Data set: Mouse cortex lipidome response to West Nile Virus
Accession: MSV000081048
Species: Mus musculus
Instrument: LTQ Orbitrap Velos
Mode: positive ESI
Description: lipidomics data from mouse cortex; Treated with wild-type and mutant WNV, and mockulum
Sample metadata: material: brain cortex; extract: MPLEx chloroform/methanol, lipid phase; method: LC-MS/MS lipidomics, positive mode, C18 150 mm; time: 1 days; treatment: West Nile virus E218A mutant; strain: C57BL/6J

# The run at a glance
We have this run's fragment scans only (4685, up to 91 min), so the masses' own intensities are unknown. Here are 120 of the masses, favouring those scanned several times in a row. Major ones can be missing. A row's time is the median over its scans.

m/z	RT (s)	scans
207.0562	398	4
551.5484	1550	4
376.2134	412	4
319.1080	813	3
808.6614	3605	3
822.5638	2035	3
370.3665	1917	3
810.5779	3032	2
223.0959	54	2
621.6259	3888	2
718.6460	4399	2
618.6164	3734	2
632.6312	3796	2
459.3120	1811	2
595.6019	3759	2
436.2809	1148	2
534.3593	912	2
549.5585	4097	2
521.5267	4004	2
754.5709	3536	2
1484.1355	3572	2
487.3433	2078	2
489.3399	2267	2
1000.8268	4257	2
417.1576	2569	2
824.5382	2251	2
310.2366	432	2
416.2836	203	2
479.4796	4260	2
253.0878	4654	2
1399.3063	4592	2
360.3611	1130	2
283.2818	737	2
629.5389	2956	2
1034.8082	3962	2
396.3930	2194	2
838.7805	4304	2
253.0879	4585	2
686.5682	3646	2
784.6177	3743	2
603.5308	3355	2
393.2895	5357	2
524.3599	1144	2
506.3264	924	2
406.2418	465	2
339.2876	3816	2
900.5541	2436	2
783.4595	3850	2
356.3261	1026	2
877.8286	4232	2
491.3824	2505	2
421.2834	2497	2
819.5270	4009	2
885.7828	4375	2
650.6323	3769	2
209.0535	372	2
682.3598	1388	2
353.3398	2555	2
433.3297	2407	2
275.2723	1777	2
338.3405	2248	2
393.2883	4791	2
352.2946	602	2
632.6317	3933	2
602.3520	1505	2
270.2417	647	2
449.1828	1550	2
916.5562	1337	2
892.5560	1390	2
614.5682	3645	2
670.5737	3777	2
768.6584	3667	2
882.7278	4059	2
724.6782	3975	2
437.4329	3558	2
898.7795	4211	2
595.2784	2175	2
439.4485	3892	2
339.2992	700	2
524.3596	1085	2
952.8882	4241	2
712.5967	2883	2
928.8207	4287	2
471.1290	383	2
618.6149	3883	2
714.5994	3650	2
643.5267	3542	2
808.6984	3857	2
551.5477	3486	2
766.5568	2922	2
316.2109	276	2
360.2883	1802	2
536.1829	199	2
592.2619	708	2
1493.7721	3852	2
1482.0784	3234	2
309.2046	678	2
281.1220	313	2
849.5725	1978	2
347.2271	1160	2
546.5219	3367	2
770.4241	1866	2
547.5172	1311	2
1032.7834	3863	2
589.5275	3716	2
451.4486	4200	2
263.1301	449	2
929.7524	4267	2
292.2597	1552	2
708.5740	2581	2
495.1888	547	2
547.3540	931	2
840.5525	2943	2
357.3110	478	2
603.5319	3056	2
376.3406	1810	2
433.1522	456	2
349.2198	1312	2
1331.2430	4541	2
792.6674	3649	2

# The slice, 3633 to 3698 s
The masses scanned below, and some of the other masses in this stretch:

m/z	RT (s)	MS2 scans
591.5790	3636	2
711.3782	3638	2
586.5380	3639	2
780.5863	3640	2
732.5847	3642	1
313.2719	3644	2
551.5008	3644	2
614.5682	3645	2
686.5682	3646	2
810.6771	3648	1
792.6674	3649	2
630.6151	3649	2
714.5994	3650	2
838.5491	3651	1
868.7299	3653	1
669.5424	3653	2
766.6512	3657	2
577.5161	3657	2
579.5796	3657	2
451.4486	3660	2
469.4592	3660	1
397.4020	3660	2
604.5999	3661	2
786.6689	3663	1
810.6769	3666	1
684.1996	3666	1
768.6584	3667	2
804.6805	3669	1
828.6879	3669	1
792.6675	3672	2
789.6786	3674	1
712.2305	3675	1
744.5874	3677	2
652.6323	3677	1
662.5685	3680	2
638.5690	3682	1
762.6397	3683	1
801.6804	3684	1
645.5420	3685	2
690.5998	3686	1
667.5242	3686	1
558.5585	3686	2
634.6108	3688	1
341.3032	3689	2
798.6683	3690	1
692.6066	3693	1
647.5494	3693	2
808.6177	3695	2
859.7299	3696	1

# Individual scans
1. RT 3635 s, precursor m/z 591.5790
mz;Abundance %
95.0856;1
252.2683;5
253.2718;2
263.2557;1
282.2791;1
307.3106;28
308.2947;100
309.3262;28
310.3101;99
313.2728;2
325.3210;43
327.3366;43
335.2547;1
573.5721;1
[M+H]+ of C38H74N2O2; a weak lead is N-[2-[[(Z)-octadec-9-enoyl]amino]ethyl]octadecanamide, CCCCCCCCC=CCCCCCCCC(=O)NCCNC(=O)CCCCCCCCCCCCCCCCC or something close to it. Likely class: Fatty Acyls.
Peak assignments: 252.2683: C17H34N+ | 307.3106: C20H39N2+ | 308.2947: C20H38NO+ | 309.3262: C20H41N2+ | 310.3101: C20H40NO+ | 325.3210: C20H41N2O+ | 327.3366: C20H43N2O+

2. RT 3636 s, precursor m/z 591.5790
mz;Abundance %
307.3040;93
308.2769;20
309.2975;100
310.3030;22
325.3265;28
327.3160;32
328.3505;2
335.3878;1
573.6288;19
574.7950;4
Ion formula probably C38H75N2O2+. A better scan would help confirm this. Much of the strong signal is not assigned to this ion.

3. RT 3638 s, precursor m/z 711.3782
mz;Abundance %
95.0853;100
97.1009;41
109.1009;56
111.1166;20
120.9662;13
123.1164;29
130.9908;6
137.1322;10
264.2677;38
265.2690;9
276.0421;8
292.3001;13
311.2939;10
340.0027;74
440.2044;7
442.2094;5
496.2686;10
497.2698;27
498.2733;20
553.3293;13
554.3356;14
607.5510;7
Fragments with one fitting formula: 137.1322 C10H17+, 123.1164 C9H15+, 111.1166 C8H15+, 109.1009 C8H13+, 97.1009 C7H13+, 95.0853 C7H11+.

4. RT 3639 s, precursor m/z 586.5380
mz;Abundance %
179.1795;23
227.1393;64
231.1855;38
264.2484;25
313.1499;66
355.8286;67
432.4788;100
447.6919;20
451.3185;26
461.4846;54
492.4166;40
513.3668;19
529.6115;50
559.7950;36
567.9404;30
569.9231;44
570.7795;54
Ion formula C35H72NO5+; adduct and structure open. A better scan would help confirm this.

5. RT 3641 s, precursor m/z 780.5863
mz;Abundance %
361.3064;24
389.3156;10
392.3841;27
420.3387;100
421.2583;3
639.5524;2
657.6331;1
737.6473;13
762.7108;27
Ion formula probably C45H83NO7P+.
Peak assignments: 389.3156: C22H46O3P+

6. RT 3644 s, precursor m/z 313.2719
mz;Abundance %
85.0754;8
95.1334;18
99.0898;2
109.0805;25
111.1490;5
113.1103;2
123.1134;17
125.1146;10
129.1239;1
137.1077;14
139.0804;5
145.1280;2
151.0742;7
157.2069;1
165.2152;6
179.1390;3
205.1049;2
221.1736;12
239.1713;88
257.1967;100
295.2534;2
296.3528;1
Ion formula C19H37O3+; adduct and structure open. A better scan would help confirm this. Much of the strong signal is not assigned to this ion.

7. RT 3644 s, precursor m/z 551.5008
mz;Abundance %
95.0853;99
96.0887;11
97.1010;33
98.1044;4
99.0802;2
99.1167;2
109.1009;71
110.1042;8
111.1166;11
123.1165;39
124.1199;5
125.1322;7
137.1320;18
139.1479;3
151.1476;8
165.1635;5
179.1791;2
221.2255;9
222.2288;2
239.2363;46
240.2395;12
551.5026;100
Ion formula C35H67O4+; adduct and structure open. Likely class: Glycerolipids.
Peak assignments: 95.0853: C7H11+ | 97.1010: C7H13+ | 109.1009: C8H13+ | 111.1166: C8H15+ | 123.1165: C9H15+ | 125.1322: C9H17+ | 137.1320: C10H17+ | 151.1476: C11H19+ | 165.1635: C12H21+ | 221.2255: C16H29+ | 239.2363: C16H31O+ | 551.5026: C35H67O4+ precursor

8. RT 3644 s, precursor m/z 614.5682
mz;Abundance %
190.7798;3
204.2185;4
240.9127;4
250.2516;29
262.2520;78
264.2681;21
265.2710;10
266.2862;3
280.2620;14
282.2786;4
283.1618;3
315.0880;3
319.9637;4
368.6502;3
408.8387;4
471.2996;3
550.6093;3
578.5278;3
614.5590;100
Ranked ion formulas (unconfirmed): C37H76NO5+ 0.80. Under C37H76NO5+: assigned product ions: 282.2786 C18H36NO+, 280.2620 C18H34NO+, 264.2681 C18H34N+, 262.2520 C18H32N+, 250.2516 C17H32N+.

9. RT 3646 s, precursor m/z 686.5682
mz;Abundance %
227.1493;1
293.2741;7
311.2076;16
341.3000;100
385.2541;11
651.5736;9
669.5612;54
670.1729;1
Ion formula probably C43H76NO5+. Much of the strong signal is not assigned to this ion.

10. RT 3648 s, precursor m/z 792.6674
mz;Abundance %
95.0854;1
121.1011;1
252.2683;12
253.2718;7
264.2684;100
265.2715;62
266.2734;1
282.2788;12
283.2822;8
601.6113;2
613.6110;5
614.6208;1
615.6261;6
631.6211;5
Tentatively the lipid HexCer 42:2;O2 (C48H91NO8, [M+H-H2O]+).
Peak assignments: 252.2683: C17H34N+ | 264.2684: C18H34N+ | 282.2788: C18H36NO+ | 613.6110: C39H81O4+

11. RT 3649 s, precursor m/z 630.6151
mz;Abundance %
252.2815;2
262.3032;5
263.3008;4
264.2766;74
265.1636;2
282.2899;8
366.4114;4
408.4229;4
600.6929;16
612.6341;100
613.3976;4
Ion formula probably C42H80NO2+. A better scan would help confirm this. Much of the strong signal is not assigned to this ion.

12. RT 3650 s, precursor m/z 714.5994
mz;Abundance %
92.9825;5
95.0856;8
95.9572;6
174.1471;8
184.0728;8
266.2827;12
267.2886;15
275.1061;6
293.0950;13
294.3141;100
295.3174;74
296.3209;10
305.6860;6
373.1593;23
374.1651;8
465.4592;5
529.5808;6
Ion formula probably C45H80NO5+.

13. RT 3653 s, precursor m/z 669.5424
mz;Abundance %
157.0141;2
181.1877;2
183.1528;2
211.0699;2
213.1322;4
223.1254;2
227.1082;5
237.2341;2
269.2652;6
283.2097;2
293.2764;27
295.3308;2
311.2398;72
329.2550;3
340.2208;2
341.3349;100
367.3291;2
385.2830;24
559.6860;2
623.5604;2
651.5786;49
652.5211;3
Ion formula probably C43H73O5+. A better scan would help confirm this. Much of the strong signal is not assigned to this ion.

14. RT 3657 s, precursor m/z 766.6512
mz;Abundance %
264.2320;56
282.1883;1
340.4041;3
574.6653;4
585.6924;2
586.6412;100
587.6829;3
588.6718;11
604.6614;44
C46H88NO7+; most likely C46H89NO8 as [M+H-H2O]+. No structure assigned. A better scan would help confirm this.
Peak assignments: 264.2320: C17H30NO+

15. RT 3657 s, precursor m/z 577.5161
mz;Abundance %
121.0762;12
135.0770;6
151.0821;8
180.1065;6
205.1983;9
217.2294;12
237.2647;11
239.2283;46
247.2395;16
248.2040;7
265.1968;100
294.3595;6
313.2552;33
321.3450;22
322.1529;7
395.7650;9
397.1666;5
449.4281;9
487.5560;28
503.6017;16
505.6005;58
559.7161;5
Ion formula C37H69O4+; adduct and structure open. A better scan would help confirm this.

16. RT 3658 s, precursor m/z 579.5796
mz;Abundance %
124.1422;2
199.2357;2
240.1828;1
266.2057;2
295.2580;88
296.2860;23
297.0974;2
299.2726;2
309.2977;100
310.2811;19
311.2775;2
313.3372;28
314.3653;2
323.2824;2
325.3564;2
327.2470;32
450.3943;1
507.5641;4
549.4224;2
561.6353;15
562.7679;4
Ion formula C37H75N2O2+; adduct and structure open. A better scan would help confirm this. Much of the strong signal is not assigned to this ion.

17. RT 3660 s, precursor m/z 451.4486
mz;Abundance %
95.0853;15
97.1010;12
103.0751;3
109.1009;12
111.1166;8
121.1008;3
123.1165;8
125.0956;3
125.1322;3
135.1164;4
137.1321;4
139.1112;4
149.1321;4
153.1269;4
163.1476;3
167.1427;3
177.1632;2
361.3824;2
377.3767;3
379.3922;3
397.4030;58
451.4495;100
Ion formula probably C30H59O2+. Another ion of the same compound would help confirm this.
Peak assignments: 95.0853: C7H11+ | 97.1010: C7H13+ | 103.0751: C5H11O2+ | 109.1009: C8H13+ | 111.1166: C8H15+ | 121.1008: C9H13+ | 123.1165: C9H15+ | 125.0956: C8H13O+ | 125.1322: C9H17+ | 135.1164: C10H15+ | 137.1321: C10H17+ | 139.1112: C9H15O+ | 149.1321: C11H17+ | 153.1269: C10H17O+ | 163.1476: C12H19+ | 167.1427: C11H19O+ | 377.3767: C26H49O+ (C4H10O lost) | 379.3922: C26H51O+ (C4H8O lost) | 397.4030: C26H53O2+ (C4H6 lost) | 451.4495: C30H59O2+ precursor

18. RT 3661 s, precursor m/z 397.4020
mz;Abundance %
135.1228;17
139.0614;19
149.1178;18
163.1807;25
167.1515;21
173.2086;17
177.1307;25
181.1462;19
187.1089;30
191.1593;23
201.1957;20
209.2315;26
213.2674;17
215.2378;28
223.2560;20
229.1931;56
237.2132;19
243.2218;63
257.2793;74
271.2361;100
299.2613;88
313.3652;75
Ion formula probably C26H53O2+. Much of the strong signal is not assigned to this ion.

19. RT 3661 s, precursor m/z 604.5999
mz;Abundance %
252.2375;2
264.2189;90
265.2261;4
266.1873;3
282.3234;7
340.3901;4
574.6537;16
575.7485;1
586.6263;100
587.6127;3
Ion formula probably C40H78NO2+. A better scan would help confirm this. Much of the strong signal is not assigned to this ion.

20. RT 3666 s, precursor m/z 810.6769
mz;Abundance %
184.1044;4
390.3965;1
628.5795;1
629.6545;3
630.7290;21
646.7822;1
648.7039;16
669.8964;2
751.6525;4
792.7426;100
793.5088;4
Ion formula probably C48H92NO8+. A better scan would help confirm this. Much of the strong signal is not assigned to this ion.

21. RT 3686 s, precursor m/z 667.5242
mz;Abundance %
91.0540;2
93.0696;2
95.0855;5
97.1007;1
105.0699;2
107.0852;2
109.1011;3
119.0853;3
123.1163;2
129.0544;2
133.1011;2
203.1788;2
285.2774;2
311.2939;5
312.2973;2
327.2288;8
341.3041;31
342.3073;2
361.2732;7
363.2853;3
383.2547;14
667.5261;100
Ion formula probably C41H72NaO5+.
Peak assignments: 91.0540: C7H7+ | 93.0696: C7H9+ | 95.0855: C7H11+ | 97.1007: C7H13+ | 105.0699: C8H9+ | 107.0852: C8H11+ | 109.1011: C8H13+ | 119.0853: C9H11+ | 123.1163: C9H15+ | 129.0544: C6H9O3+ | 133.1011: C10H13+ | 203.1788: C15H23+ | 285.2774: C18H37O2+ | 311.2939: C20H39O2+ | 327.2288: C20H32NaO2+ | 341.3041: C21H41O3+ | 361.2732: C23H37O3+ | 363.2853: C21H40NaO3+ | 383.2547: C23H36NaO3+ | 667.5261: C41H72NaO5+ precursor

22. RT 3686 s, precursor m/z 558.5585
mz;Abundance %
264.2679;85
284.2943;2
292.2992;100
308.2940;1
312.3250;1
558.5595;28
Ion formula C38H72NO+; adduct and structure open.
Peak assignments: 264.2679: C18H34N+ | 292.2992: C20H38N+ | 558.5595: C38H72NO+ precursor

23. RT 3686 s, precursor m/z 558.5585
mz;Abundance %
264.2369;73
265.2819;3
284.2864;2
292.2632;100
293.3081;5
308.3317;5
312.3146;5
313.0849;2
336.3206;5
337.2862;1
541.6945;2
Ion formula probably C38H72NO+.
Peak assignments: 292.2632: C19H34NO+ | 308.3317: C21H42N+

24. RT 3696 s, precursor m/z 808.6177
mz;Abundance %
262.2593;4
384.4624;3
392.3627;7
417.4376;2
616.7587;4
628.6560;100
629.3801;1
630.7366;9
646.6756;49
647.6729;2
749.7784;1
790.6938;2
Ion formula C47H87NO7P+; adduct and structure open. A better scan would help confirm this.

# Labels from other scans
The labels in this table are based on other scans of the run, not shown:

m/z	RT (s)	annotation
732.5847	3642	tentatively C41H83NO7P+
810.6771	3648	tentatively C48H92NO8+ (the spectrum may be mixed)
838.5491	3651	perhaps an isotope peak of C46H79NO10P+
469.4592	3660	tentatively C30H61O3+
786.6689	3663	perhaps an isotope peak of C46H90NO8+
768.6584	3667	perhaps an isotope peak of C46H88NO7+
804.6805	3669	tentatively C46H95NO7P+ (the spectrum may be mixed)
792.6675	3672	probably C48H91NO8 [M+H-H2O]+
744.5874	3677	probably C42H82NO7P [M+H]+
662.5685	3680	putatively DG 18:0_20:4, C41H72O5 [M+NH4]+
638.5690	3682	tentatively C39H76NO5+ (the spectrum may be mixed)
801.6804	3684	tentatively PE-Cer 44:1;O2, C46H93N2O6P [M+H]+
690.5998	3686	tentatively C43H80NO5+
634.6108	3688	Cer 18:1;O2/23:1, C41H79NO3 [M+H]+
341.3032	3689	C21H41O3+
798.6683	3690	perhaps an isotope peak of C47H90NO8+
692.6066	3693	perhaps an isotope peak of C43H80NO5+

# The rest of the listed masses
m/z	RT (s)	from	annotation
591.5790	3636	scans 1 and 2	tentatively N-[2-[[(Z)-octadec-9-enoyl]amino]ethyl]octadecanamide or an isomer, C38H74N2O2 [M+H]+, usually a lab contaminant
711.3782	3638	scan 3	not assigned
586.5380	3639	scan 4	probably C35H72NO5+
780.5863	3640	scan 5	tentatively C45H83NO7P+
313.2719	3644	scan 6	probably C19H37O3+ (the spectrum may be mixed)
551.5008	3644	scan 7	C35H67O4+
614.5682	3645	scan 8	not assigned
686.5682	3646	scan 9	tentatively C43H76NO5+ (the spectrum may be mixed)
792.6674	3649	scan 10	tentatively HexCer 42:2;O2, C48H91NO8 [M+H-H2O]+
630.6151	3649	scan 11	tentatively C42H80NO2+ (the spectrum may be mixed)
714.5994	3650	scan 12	tentatively C45H80NO5+
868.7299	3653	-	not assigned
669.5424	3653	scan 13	tentatively C43H73O5+ (the spectrum may be mixed)
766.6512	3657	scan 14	probably C46H89NO8 [M+H-H2O]+
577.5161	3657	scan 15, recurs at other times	probably C37H69O4+ (perhaps background, or a peak's tail)
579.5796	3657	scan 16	probably C37H75N2O2+ (the spectrum may be mixed)
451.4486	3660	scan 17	tentatively C30H59O2+
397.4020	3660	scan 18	tentatively C26H53O2+ (the spectrum may be mixed)
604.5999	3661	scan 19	tentatively C40H78NO2+ (the spectrum may be mixed)
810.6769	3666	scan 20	tentatively C48H92NO8+ (the spectrum may be mixed)
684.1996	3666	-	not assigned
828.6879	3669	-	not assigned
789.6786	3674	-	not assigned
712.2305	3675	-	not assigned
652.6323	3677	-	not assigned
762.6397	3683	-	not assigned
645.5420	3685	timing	probably [M+H]+ of the molecule that gives 662.5685 (putatively DG 18:0_20:4)
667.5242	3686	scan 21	tentatively C41H72NaO5+
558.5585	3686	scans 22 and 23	C38H72NO+
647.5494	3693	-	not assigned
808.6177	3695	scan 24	probably C47H87NO7P+
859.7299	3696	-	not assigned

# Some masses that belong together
- At 3680 s, 2 masses probably come from one molecule, putatively DG 18:0_20:4 (C41H72O5): 662.5685 [M+NH4]+ and 645.5420 [M+H]+.